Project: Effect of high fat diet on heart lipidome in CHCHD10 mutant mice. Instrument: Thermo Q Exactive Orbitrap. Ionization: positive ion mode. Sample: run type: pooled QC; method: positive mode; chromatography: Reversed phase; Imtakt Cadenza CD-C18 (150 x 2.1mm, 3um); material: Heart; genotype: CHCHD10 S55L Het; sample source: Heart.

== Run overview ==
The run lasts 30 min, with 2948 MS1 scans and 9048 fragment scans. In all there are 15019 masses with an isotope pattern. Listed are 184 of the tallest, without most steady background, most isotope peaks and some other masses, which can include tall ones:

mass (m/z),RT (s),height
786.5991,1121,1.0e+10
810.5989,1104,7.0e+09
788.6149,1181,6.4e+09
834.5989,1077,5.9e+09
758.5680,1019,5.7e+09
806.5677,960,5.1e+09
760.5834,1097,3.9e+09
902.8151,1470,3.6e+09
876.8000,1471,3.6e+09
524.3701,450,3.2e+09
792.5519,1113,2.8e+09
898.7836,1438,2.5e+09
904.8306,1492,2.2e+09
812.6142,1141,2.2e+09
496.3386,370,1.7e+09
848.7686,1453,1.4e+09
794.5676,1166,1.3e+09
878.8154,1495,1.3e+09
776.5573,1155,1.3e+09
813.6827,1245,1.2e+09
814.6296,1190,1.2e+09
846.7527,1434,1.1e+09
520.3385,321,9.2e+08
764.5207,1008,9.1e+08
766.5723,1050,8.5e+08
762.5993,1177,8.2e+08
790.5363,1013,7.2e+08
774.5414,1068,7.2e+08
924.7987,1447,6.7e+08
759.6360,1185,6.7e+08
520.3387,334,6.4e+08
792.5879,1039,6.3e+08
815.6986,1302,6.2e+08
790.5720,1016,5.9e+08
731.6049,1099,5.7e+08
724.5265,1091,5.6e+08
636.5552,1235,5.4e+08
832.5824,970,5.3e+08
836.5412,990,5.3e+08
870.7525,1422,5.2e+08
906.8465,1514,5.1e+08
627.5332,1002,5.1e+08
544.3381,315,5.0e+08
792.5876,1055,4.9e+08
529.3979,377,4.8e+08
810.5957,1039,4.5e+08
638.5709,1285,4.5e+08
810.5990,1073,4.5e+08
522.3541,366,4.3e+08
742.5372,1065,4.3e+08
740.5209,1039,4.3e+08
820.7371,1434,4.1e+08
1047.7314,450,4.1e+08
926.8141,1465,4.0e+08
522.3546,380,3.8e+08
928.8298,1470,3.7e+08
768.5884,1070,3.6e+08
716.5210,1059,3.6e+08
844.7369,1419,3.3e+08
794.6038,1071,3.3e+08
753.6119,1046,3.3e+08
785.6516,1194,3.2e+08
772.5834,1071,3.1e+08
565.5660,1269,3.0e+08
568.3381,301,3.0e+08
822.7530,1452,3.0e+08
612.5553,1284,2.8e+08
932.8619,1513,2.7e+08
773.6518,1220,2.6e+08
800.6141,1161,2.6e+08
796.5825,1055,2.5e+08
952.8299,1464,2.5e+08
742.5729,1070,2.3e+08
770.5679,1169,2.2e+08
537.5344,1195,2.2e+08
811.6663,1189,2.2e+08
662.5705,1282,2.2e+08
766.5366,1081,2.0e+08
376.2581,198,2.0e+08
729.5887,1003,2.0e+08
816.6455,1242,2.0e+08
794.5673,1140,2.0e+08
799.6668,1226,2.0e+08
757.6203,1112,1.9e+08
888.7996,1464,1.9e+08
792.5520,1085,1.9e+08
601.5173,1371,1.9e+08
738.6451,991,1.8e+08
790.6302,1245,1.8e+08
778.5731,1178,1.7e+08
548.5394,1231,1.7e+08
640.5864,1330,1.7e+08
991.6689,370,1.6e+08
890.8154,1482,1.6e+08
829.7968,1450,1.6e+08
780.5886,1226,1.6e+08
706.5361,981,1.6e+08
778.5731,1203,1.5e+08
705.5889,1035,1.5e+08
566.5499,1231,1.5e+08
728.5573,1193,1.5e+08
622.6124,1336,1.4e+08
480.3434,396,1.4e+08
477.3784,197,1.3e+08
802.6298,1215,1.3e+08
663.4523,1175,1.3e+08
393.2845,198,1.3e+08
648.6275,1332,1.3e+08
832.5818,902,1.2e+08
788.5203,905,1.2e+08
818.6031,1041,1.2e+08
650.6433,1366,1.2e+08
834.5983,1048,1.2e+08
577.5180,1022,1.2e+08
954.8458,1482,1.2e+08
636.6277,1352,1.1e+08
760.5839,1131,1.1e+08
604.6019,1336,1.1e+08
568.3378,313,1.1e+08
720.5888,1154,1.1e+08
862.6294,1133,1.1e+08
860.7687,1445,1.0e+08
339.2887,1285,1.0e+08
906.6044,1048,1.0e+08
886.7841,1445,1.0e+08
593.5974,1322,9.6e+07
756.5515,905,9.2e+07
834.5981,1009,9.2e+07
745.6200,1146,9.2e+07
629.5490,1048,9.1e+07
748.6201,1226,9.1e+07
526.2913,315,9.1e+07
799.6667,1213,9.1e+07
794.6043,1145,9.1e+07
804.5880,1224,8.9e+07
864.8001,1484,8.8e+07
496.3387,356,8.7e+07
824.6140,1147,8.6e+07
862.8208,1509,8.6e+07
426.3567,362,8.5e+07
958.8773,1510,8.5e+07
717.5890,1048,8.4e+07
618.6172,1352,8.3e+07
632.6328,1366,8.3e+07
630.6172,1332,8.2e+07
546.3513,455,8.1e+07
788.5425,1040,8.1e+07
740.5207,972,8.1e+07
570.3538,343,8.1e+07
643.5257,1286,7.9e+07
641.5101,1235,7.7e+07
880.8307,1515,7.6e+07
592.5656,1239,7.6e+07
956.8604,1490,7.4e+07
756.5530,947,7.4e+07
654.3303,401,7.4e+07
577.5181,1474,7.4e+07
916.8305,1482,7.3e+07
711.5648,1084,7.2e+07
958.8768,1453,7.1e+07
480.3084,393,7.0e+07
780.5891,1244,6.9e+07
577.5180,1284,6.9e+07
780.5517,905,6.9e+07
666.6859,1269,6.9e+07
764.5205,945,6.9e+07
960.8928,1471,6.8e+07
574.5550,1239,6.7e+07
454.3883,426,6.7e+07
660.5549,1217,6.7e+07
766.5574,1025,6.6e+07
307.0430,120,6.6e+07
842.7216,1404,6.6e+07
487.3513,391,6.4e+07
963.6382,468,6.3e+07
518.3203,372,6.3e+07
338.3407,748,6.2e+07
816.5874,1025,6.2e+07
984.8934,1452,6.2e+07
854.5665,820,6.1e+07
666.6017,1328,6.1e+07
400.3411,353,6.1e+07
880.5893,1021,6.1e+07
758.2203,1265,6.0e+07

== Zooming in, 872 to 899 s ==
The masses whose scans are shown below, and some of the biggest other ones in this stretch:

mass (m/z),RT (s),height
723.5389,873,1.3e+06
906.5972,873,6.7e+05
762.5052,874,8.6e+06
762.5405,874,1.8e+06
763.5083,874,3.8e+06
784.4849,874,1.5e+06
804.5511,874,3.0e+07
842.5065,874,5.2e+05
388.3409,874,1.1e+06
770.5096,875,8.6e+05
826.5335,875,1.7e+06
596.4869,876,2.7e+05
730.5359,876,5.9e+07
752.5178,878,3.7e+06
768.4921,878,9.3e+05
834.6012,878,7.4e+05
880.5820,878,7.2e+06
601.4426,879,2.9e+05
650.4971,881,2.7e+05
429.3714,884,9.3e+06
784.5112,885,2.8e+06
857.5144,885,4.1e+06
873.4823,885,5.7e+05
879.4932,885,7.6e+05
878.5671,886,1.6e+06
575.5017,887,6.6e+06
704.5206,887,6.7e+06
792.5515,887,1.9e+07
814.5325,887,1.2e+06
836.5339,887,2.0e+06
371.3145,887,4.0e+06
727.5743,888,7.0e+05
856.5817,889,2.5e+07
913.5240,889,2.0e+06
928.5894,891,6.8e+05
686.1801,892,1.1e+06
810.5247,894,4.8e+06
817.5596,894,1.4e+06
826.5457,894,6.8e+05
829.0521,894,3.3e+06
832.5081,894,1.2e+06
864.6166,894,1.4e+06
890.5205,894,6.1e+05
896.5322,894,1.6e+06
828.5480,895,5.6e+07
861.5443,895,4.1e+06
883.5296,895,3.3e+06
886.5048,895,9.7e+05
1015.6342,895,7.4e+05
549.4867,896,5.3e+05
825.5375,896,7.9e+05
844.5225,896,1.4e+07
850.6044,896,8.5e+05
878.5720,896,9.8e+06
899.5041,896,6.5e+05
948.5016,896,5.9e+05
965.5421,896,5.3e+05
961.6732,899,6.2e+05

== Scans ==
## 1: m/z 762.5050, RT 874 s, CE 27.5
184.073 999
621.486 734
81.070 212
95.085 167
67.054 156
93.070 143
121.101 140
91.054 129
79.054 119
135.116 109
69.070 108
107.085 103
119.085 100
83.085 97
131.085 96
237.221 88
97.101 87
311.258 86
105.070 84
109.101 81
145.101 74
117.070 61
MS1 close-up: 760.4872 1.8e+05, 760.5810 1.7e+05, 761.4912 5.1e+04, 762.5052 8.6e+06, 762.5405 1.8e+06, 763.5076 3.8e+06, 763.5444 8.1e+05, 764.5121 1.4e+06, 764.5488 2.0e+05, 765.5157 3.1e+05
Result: Composition C43H73NO8P+; not identified further. Likely class: Glycerophospholipids.
Peak assignments: 67.054 = C5H7+ | 69.070 = C5H9+ | 79.054 = C6H7+ | 81.070 = C6H9+ | 83.085 = C6H11+ | 91.054 = C7H7+ | 93.070 = C7H9+ | 95.085 = C7H11+ | 97.101 = C7H13+ | 105.070 = C8H9+ | 107.085 = C8H11+ | 109.101 = C8H13+ | 117.070 = C9H9+ | 119.085 = C9H11+ | 121.101 = C9H13+ | 131.085 = C10H11+ | 135.116 = C10H15+ | 145.101 = C11H13+ | 237.221 = C16H29O+ | 311.258 = C19H35O3+ | 621.486 = C41H65O4+ (C2H8NO4P lost)

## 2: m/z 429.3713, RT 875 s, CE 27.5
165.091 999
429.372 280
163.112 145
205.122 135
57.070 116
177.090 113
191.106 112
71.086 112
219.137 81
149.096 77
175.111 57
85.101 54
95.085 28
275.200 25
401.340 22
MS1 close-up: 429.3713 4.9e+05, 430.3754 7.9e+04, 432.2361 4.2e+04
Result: Composition C29H49O2+; not identified further.
Peak assignments: 57.070 = C4H9+ | 71.086 = C5H11+ | 85.101 = C6H13+ | 149.096 = C10H13O+ | 163.112 = C11H15O+ | 165.091 = C10H13O2+ | 175.111 = C12H15O+ | 177.090 = C11H13O2+ | 191.106 = C12H15O2+ | 205.122 = C13H17O2+ | 219.137 = C14H19O2+ | 429.372 = C29H49O2+ (precursor)
Chance of each structure: 0.12 Cc1c(C)c2c(c(C)c1O)C=CC(C)(CCCC(C)CCCC(C)CCCC(C)C)O2 as [M+H]+ | 0.09 Tocopherylquinone, CC1=C(C)C(=O)C(CCC(C)(O)CCCC(C)CCCC(C)CCCC(C)C)=C(C)C1=O as [M+H-H2O]+ | 0.04 Cc1c(C)c2c(c(C)c1O)CCC(C)(CCCC(C)CCCC(C)CCCC(C)(C)O)O2 as [M+H-H2O]+ | 0.03 13-hydroxy-alpha-tocopherol, Cc1c(C)c2c(c(C)c1O)CCC(C)(CCCC(C)CCCC(C)CCCC(C)CO)O2 as [M+H-H2O]+ | 0.72 not listed

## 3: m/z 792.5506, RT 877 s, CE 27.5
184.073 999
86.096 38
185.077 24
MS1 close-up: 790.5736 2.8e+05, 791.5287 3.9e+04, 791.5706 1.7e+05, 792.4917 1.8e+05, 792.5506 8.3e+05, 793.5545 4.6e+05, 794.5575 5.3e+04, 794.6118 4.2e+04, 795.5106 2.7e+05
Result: Ion formula probably C45H79NO8P+.

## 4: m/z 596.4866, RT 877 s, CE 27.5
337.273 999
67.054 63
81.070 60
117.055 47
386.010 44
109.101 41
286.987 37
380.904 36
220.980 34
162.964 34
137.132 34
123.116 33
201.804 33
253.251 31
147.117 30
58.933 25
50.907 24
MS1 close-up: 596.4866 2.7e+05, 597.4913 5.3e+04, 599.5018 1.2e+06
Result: Candidate ion formulas, none certain: C35H66NO6+, score 0.78. The first would be C35H62O6 as [M+NH4]+. Under C35H66NO6+: peaks explained: 337.273 C21H37O3+, 117.055 C5H9O3+, 109.101 C8H13+, 81.070 C6H9+, 67.054 C5H7+.

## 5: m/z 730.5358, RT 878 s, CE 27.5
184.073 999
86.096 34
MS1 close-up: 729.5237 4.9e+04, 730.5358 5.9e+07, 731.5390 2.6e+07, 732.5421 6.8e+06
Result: Likely formula C40H76NO8P ([M+H]+, ion C40H77NO8P+). Likely class: Glycerophospholipids.

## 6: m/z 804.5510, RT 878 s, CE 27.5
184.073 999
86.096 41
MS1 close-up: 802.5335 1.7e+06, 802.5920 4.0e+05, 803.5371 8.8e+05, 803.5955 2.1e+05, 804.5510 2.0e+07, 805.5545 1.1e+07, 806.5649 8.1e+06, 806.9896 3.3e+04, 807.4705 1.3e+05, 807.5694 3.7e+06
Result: Lipid PC 38:7 (C46H78NO8P, [M+H]+); chains and positions are not fixed.
Peak assignments: 86.096 = C5H12N+

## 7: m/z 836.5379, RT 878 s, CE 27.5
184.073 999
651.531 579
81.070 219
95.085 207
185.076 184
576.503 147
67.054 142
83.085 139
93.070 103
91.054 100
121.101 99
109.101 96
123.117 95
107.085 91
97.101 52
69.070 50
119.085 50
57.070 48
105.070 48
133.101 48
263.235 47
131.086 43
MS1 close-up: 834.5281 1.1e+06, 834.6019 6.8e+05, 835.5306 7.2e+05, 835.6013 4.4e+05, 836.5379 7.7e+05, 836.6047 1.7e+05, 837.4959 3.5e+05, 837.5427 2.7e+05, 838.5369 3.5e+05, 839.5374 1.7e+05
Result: Likely formula C46H78NO10P ([M+H]+, ion C46H79NO10P+). Likely class: Glycerophospholipids.
Peak assignments: 57.070 = C4H9+ | 67.054 = C5H7+ | 69.070 = C5H9+ | 81.070 = C6H9+ | 83.085 = C6H11+ | 91.054 = C7H7+ | 93.070 = C7H9+ | 95.085 = C7H11+ | 97.101 = C7H13+ | 105.070 = C8H9+ | 107.085 = C8H11+ | 109.101 = C8H13+ | 119.085 = C9H11+ | 121.101 = C9H13+ | 123.117 = C9H15+ | 131.086 = C10H11+ | 133.101 = C10H13+

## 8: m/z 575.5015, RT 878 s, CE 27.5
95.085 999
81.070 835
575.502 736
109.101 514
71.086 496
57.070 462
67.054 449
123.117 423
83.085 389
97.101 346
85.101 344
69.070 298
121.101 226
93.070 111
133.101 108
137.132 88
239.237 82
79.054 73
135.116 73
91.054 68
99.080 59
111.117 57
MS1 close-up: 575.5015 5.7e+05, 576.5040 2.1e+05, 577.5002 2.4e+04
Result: Composition C37H67O4+; not identified further. Likely class: Glycerolipids.
Peak assignments: 57.070 = C4H9+ | 67.054 = C5H7+ | 69.070 = C5H9+ | 71.086 = C5H11+ | 79.054 = C6H7+ | 81.070 = C6H9+ | 83.085 = C6H11+ | 85.101 = C6H13+ | 91.054 = C7H7+ | 93.070 = C7H9+ | 95.085 = C7H11+ | 97.101 = C7H13+ | 99.080 = C6H11O+ | 109.101 = C8H13+ | 111.117 = C8H15+ | 121.101 = C9H13+ | 123.117 = C9H15+ | 133.101 = C10H13+ | 135.116 = C10H15+ | 137.132 = C10H17+ | 239.237 = C16H31O+ | 575.502 = C37H67O4+ (precursor)

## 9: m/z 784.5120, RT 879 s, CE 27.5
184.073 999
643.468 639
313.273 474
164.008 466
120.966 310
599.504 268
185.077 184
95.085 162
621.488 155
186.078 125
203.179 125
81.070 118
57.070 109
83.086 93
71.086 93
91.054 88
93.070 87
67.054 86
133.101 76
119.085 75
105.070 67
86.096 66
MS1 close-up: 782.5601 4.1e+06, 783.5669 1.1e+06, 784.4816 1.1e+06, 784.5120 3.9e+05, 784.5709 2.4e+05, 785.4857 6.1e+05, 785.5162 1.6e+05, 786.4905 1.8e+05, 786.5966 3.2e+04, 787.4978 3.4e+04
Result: Lipid PS 36:4 (C42H74NO10P, [M+H]+); chains and positions are not fixed.
Peak assignments: 57.070 = C4H9+ | 67.054 = C5H7+ | 71.086 = C5H11+ | 81.070 = C6H9+ | 83.086 = C6H11+ | 86.096 = C5H12N+ | 91.054 = C7H7+ | 93.070 = C7H9+ | 95.085 = C7H11+ | 105.070 = C8H9+ | 119.085 = C9H11+ | 133.101 = C10H13+ | 203.179 = C15H23+ | 313.273 = C19H37O3+ | 599.504 = C39H67O4+ (C3H8NO6P lost) | 621.488 = C41H65O4+ | 643.468 = C36H68O7P+ (C6H7NO3 lost)

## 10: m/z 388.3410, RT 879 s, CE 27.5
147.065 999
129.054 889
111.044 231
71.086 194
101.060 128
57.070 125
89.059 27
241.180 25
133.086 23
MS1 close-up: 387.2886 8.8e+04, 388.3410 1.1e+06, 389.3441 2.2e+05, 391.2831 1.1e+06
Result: Composition C22H46NO4+; not identified further. Likely class: Fatty Acyls.
Peak assignments: 57.070 = C4H9+ | 71.086 = C5H11+ | 101.060 = C5H9O2+ | 111.044 = C6H7O2+ | 129.054 = C6H9O3+ | 147.065 = C6H11O4+

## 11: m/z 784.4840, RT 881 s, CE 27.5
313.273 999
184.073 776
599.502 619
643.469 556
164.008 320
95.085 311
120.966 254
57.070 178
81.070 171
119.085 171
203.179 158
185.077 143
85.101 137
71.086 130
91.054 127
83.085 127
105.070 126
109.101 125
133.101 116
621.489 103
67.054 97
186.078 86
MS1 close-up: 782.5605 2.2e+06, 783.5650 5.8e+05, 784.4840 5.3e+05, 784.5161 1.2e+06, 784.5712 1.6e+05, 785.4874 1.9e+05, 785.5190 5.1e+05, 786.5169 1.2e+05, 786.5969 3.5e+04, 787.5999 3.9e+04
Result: Small ions: 133.101 C10H13+, 119.085 C9H11+, 109.101 C8H13+, 105.070 C8H9+, 95.085 C7H11+, 91.054 C7H7+, 85.101 C6H13+, 83.085 C6H11+, 81.070 C6H9+, 71.086 C5H11+, 67.054 C5H7+, 57.070 C4H9+. The spectrum may be mixed.

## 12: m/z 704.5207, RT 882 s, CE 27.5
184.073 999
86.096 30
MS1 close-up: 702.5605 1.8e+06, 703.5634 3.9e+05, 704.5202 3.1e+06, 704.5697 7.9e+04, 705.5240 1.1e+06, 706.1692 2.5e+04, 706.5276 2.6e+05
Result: Likely formula C38H74NO8P ([M+H]+, ion C38H75NO8P+). Likely class: Glycerophospholipids.

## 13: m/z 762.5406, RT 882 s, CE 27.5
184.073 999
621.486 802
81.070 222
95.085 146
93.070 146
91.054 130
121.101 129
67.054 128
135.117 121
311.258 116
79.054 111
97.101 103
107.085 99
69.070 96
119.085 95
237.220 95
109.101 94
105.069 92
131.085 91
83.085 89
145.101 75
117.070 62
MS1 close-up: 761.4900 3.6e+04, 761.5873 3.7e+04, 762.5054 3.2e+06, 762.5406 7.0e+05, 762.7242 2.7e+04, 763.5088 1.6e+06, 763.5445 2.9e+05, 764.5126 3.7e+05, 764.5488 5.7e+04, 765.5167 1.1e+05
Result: Ion formula probably C44H77NO7P+. This ion alone may not settle the call. The spectrum may be mixed.
Peak assignments: 67.054 = C5H7+ | 69.070 = C5H9+ | 79.054 = C6H7+ | 81.070 = C6H9+ | 83.085 = C6H11+ | 91.054 = C7H7+ | 93.070 = C7H9+ | 95.085 = C7H11+ | 97.101 = C7H13+ | 105.069 = C8H9+ | 107.085 = C8H11+ | 109.101 = C8H13+ | 117.070 = C9H9+ | 119.085 = C9H11+ | 121.101 = C9H13+ | 131.085 = C10H11+ | 135.117 = C10H15+ | 145.101 = C11H13+ | 311.258 = C19H35O3+

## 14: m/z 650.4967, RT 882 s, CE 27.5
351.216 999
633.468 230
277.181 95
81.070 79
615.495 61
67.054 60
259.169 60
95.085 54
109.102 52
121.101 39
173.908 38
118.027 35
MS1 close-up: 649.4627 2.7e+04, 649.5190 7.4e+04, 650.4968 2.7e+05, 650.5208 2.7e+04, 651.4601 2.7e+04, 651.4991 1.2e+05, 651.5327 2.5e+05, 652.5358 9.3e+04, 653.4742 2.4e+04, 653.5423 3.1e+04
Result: Small ions: 109.102 C8H13+, 95.085 C7H11+, 81.070 C6H9+, 67.054 C5H7+.

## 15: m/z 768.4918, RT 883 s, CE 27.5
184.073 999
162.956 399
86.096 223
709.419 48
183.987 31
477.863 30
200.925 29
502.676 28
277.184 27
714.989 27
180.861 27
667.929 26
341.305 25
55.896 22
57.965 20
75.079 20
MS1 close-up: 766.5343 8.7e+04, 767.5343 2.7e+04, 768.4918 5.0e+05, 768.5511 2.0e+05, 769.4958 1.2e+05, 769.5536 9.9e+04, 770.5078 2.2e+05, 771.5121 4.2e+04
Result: Comes out with scan 5, and the two masses fit one molecule, C40H76NO8P, as [M+H]+ there and [M+K]+ here. That would make the ion C40H76KNO8P+.
Peak assignments: 86.096 = C5H12N+ | 162.956 = C2H5KO4P+ | 709.419 = C37H67KO8P+ (C3H9N lost)

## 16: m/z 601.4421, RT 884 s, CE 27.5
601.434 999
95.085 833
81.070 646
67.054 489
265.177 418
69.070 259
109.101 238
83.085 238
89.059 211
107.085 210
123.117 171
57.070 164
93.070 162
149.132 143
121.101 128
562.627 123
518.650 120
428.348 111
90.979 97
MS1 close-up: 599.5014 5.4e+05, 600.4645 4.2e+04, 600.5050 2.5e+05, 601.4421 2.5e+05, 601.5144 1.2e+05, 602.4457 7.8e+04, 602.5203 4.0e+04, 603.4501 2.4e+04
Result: Small ions: 149.132 C11H17+, 123.117 C9H15+, 121.101 C9H13+, 109.101 C8H13+, 107.085 C8H11+, 95.085 C7H11+, 93.070 C7H9+, 89.059 C4H9O2+, 83.085 C6H11+, 81.070 C6H9+, 69.070 C5H9+, 67.054 C5H7+, 57.070 C4H9+. Candidate ion formulas, none certain: C35H62NaO6+, score 0.28.

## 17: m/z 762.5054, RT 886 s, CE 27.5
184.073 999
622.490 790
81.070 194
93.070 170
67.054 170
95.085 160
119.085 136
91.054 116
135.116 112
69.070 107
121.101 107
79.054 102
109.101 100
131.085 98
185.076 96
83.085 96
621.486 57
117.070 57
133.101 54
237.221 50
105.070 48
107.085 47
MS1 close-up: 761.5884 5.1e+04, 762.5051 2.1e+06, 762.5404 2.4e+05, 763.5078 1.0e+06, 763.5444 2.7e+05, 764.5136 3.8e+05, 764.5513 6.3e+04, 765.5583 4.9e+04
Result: Composition C43H73NO8P+; not identified further. Likely class: Glycerophospholipids.
Peak assignments: 67.054 = C5H7+ | 69.070 = C5H9+ | 79.054 = C6H7+ | 81.070 = C6H9+ | 83.085 = C6H11+ | 91.054 = C7H7+ | 93.070 = C7H9+ | 95.085 = C7H11+ | 105.070 = C8H9+ | 107.085 = C8H11+ | 109.101 = C8H13+ | 117.070 = C9H9+ | 119.085 = C9H11+ | 121.101 = C9H13+ | 131.085 = C10H11+ | 133.101 = C10H13+ | 135.116 = C10H15+ | 237.221 = C16H29O+ | 621.486 = C41H65O4+ (C2H8NO4P lost)

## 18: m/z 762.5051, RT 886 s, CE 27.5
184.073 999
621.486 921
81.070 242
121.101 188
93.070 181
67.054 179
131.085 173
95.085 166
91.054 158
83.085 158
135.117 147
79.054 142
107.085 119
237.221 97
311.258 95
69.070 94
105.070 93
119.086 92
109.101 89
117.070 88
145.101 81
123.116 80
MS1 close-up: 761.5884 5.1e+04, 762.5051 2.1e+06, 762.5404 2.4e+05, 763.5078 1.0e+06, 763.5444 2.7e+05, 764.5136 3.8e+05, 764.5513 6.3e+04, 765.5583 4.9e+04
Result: Composition C43H73NO8P+; not identified further.
Peak assignments: 67.054 = C5H7+ | 69.070 = C5H9+ | 79.054 = C6H7+ | 81.070 = C6H9+ | 83.085 = C6H11+ | 91.054 = C7H7+ | 93.070 = C7H9+ | 95.085 = C7H11+ | 105.070 = C8H9+ | 107.085 = C8H11+ | 109.101 = C8H13+ | 117.070 = C9H9+ | 119.086 = C9H11+ | 121.101 = C9H13+ | 123.116 = C9H15+ | 131.085 = C10H11+ | 135.117 = C10H15+ | 145.101 = C11H13+ | 237.221 = C16H29O+ | 311.258 = C19H35O3+ | 621.486 = C41H65O4+ (C2H8NO4P lost)

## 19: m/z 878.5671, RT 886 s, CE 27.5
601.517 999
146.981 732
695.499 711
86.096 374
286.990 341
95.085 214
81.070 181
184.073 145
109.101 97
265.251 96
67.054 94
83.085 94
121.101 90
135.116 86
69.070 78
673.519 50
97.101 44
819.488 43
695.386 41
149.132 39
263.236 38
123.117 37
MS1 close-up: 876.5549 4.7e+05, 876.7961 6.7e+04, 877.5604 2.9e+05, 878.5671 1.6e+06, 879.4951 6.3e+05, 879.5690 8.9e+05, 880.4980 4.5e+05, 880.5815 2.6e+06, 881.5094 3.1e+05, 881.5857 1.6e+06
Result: Likely the lipid PC 42:9 (C50H82NO8P, [M+Na]+). This ion alone may not settle the call.
Peak assignments: 67.054 = C5H7+ | 69.070 = C5H9+ | 81.070 = C6H9+ | 83.085 = C6H11+ | 86.096 = C5H12N+ | 95.085 = C7H11+ | 97.101 = C7H13+ | 109.101 = C8H13+ | 121.101 = C9H13+ | 135.116 = C10H15+ | 146.981 = C2H5NaO4P+ | 265.251 = C16H34NaO+ | 673.519 = C45H69O4+

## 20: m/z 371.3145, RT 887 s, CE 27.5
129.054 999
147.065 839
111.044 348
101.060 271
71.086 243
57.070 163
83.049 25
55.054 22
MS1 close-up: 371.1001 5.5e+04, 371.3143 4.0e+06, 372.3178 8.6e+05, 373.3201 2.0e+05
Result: Putatively Di(2-ethylhexyl) adipate (C22H42O4, [M+H]+): CCCCC(CC)COC(=O)CCCCC(=O)OCC(CC)CCCC Regioisomers cannot be ruled out by MS2.
Peak assignments: 55.054 = C4H7+ | 57.070 = C4H9+ | 71.086 = C5H11+ | 101.060 = C5H9O2+ | 111.044 = C6H7O2+ | 129.054 = C6H9O3+ | 147.065 = C6H11O4+

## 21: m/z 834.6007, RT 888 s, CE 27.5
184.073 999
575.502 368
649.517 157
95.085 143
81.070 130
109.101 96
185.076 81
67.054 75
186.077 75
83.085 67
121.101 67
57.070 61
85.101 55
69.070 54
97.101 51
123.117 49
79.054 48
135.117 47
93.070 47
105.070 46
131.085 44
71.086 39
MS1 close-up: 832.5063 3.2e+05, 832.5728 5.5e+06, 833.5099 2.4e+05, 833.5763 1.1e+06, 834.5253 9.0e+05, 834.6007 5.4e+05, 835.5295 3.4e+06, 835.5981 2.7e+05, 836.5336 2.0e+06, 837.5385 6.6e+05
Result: Ion formula probably C48H85NO8P+. Likely class: Glycerophospholipids. The spectrum may be mixed.
Peak assignments: 57.070 = C4H9+ | 67.054 = C5H7+ | 69.070 = C5H9+ | 79.054 = C6H7+ | 81.070 = C6H9+ | 83.085 = C6H11+ | 85.101 = C6H13+ | 93.070 = C7H9+ | 95.085 = C7H11+ | 97.101 = C7H13+ | 105.070 = C8H9+ | 109.101 = C8H13+ | 121.101 = C9H13+ | 123.117 = C9H15+ | 131.085 = C10H11+ | 135.117 = C10H15+ | 575.502 = C37H67O4+

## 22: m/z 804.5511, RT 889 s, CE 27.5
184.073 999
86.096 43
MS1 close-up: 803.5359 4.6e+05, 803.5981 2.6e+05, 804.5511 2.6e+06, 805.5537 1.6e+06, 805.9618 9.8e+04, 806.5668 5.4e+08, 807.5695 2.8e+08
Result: Lipid: PC 38:7 (C46H78NO8P, [M+H]+).
Peak assignments: 86.096 = C5H12N+

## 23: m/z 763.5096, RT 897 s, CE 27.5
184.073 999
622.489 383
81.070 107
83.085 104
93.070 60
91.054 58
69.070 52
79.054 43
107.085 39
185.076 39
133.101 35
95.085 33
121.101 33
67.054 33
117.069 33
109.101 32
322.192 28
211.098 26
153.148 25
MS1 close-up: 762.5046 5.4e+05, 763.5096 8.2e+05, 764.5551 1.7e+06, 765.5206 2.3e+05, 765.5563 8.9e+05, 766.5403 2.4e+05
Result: Small ions: 93.070 C7H9+, 91.054 C7H7+, 83.085 C6H11+, 81.070 C6H9+, 69.070 C5H9+.

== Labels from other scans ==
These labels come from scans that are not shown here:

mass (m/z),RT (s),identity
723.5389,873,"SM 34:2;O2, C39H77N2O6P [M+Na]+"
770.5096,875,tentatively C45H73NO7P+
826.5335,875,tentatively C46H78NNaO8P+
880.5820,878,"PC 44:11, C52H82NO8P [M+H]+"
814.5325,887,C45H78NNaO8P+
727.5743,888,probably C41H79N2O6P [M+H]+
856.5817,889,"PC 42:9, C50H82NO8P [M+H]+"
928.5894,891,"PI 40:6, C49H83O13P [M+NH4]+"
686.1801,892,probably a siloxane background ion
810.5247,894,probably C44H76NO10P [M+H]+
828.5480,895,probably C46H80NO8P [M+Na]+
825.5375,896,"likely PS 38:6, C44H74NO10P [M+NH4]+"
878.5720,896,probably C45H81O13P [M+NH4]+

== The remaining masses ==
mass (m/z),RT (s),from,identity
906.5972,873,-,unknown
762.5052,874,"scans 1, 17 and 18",C43H73NO8P+
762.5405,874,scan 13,tentatively C44H77NO7P+ (the spectrum may be mixed)
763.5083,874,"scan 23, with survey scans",probably an isotope peak of 762.5052
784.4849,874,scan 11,unknown
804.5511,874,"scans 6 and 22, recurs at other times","PC 38:7, C46H78NO8P [M+H]+ (perhaps background, or a peak's tail)"
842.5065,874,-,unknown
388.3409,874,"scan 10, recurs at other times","C22H46NO4+ (perhaps background, or a peak's tail)"
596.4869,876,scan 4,unknown
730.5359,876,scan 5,probably C40H76NO8P [M+H]+
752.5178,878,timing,probably [M+Na]+ of the molecule that gives 730.5359 (C40H76NO8P)
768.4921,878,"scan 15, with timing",probably [M+K]+ of the molecule that gives 730.5359 (C40H76NO8P)
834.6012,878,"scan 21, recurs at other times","tentatively C48H85NO8P+ (the spectrum may be mixed) (perhaps background, or a peak's tail)"
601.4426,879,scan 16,unknown
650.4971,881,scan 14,unknown
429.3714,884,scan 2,C29H49O2+
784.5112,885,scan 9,"PS 36:4, C42H74NO10P [M+H]+"
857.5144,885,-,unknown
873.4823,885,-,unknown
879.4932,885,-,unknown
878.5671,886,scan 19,"likely PC 42:9, C50H82NO8P [M+Na]+"
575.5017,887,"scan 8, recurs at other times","C37H67O4+ (perhaps background, or a peak's tail)"
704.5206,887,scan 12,probably C38H74NO8P [M+H]+
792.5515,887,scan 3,tentatively C45H79NO8P+
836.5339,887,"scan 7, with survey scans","probably an isotope peak of 835.5290, and not the ion that its scan alone suggests"
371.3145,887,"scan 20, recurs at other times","putatively Di(2-ethylhexyl) adipate, C22H42O4 [M+H]+, usually a lab contaminant (perhaps background, or a peak's tail)"
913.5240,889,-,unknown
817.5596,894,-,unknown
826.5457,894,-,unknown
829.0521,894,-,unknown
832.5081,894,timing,probably [M+Na]+ of the molecule that gives 810.5247 (C44H76NO10P)
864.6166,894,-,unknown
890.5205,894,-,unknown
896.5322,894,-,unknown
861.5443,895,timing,probably [M+H]+ of the molecule that gives 878.5720 (C45H81O13P)
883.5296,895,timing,probably [M+Na]+ of the molecule that gives 878.5720 (C45H81O13P)
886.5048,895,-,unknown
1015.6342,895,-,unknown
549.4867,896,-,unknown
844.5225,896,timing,probably [M+K]+ of the molecule that gives 828.5480 (C46H80NO8P)
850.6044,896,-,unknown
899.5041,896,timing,probably [M+K]+ of the molecule that gives 878.5720 (C45H81O13P)
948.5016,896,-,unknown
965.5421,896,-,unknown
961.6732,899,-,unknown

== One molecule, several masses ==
- At 876 s, 3 masses probably come from one molecule, C40H76NO8P: 730.5359 [M+H]+, 752.5178 [M+Na]+ and 768.4921 [M+K]+.
- At 894 s, 2 masses probably come from one molecule, C44H76NO10P: 810.5247 [M+H]+ and 832.5081 [M+Na]+.
- At 895 s, 2 masses probably come from one molecule, C46H80NO8P: 828.5480 [M+Na]+ and 844.5225 [M+K]+.
- At 896 s, 4 masses probably come from one molecule, C45H81O13P: 878.5720 [M+NH4]+, 861.5443 [M+H]+, 883.5296 [M+Na]+ and 899.5041 [M+K]+.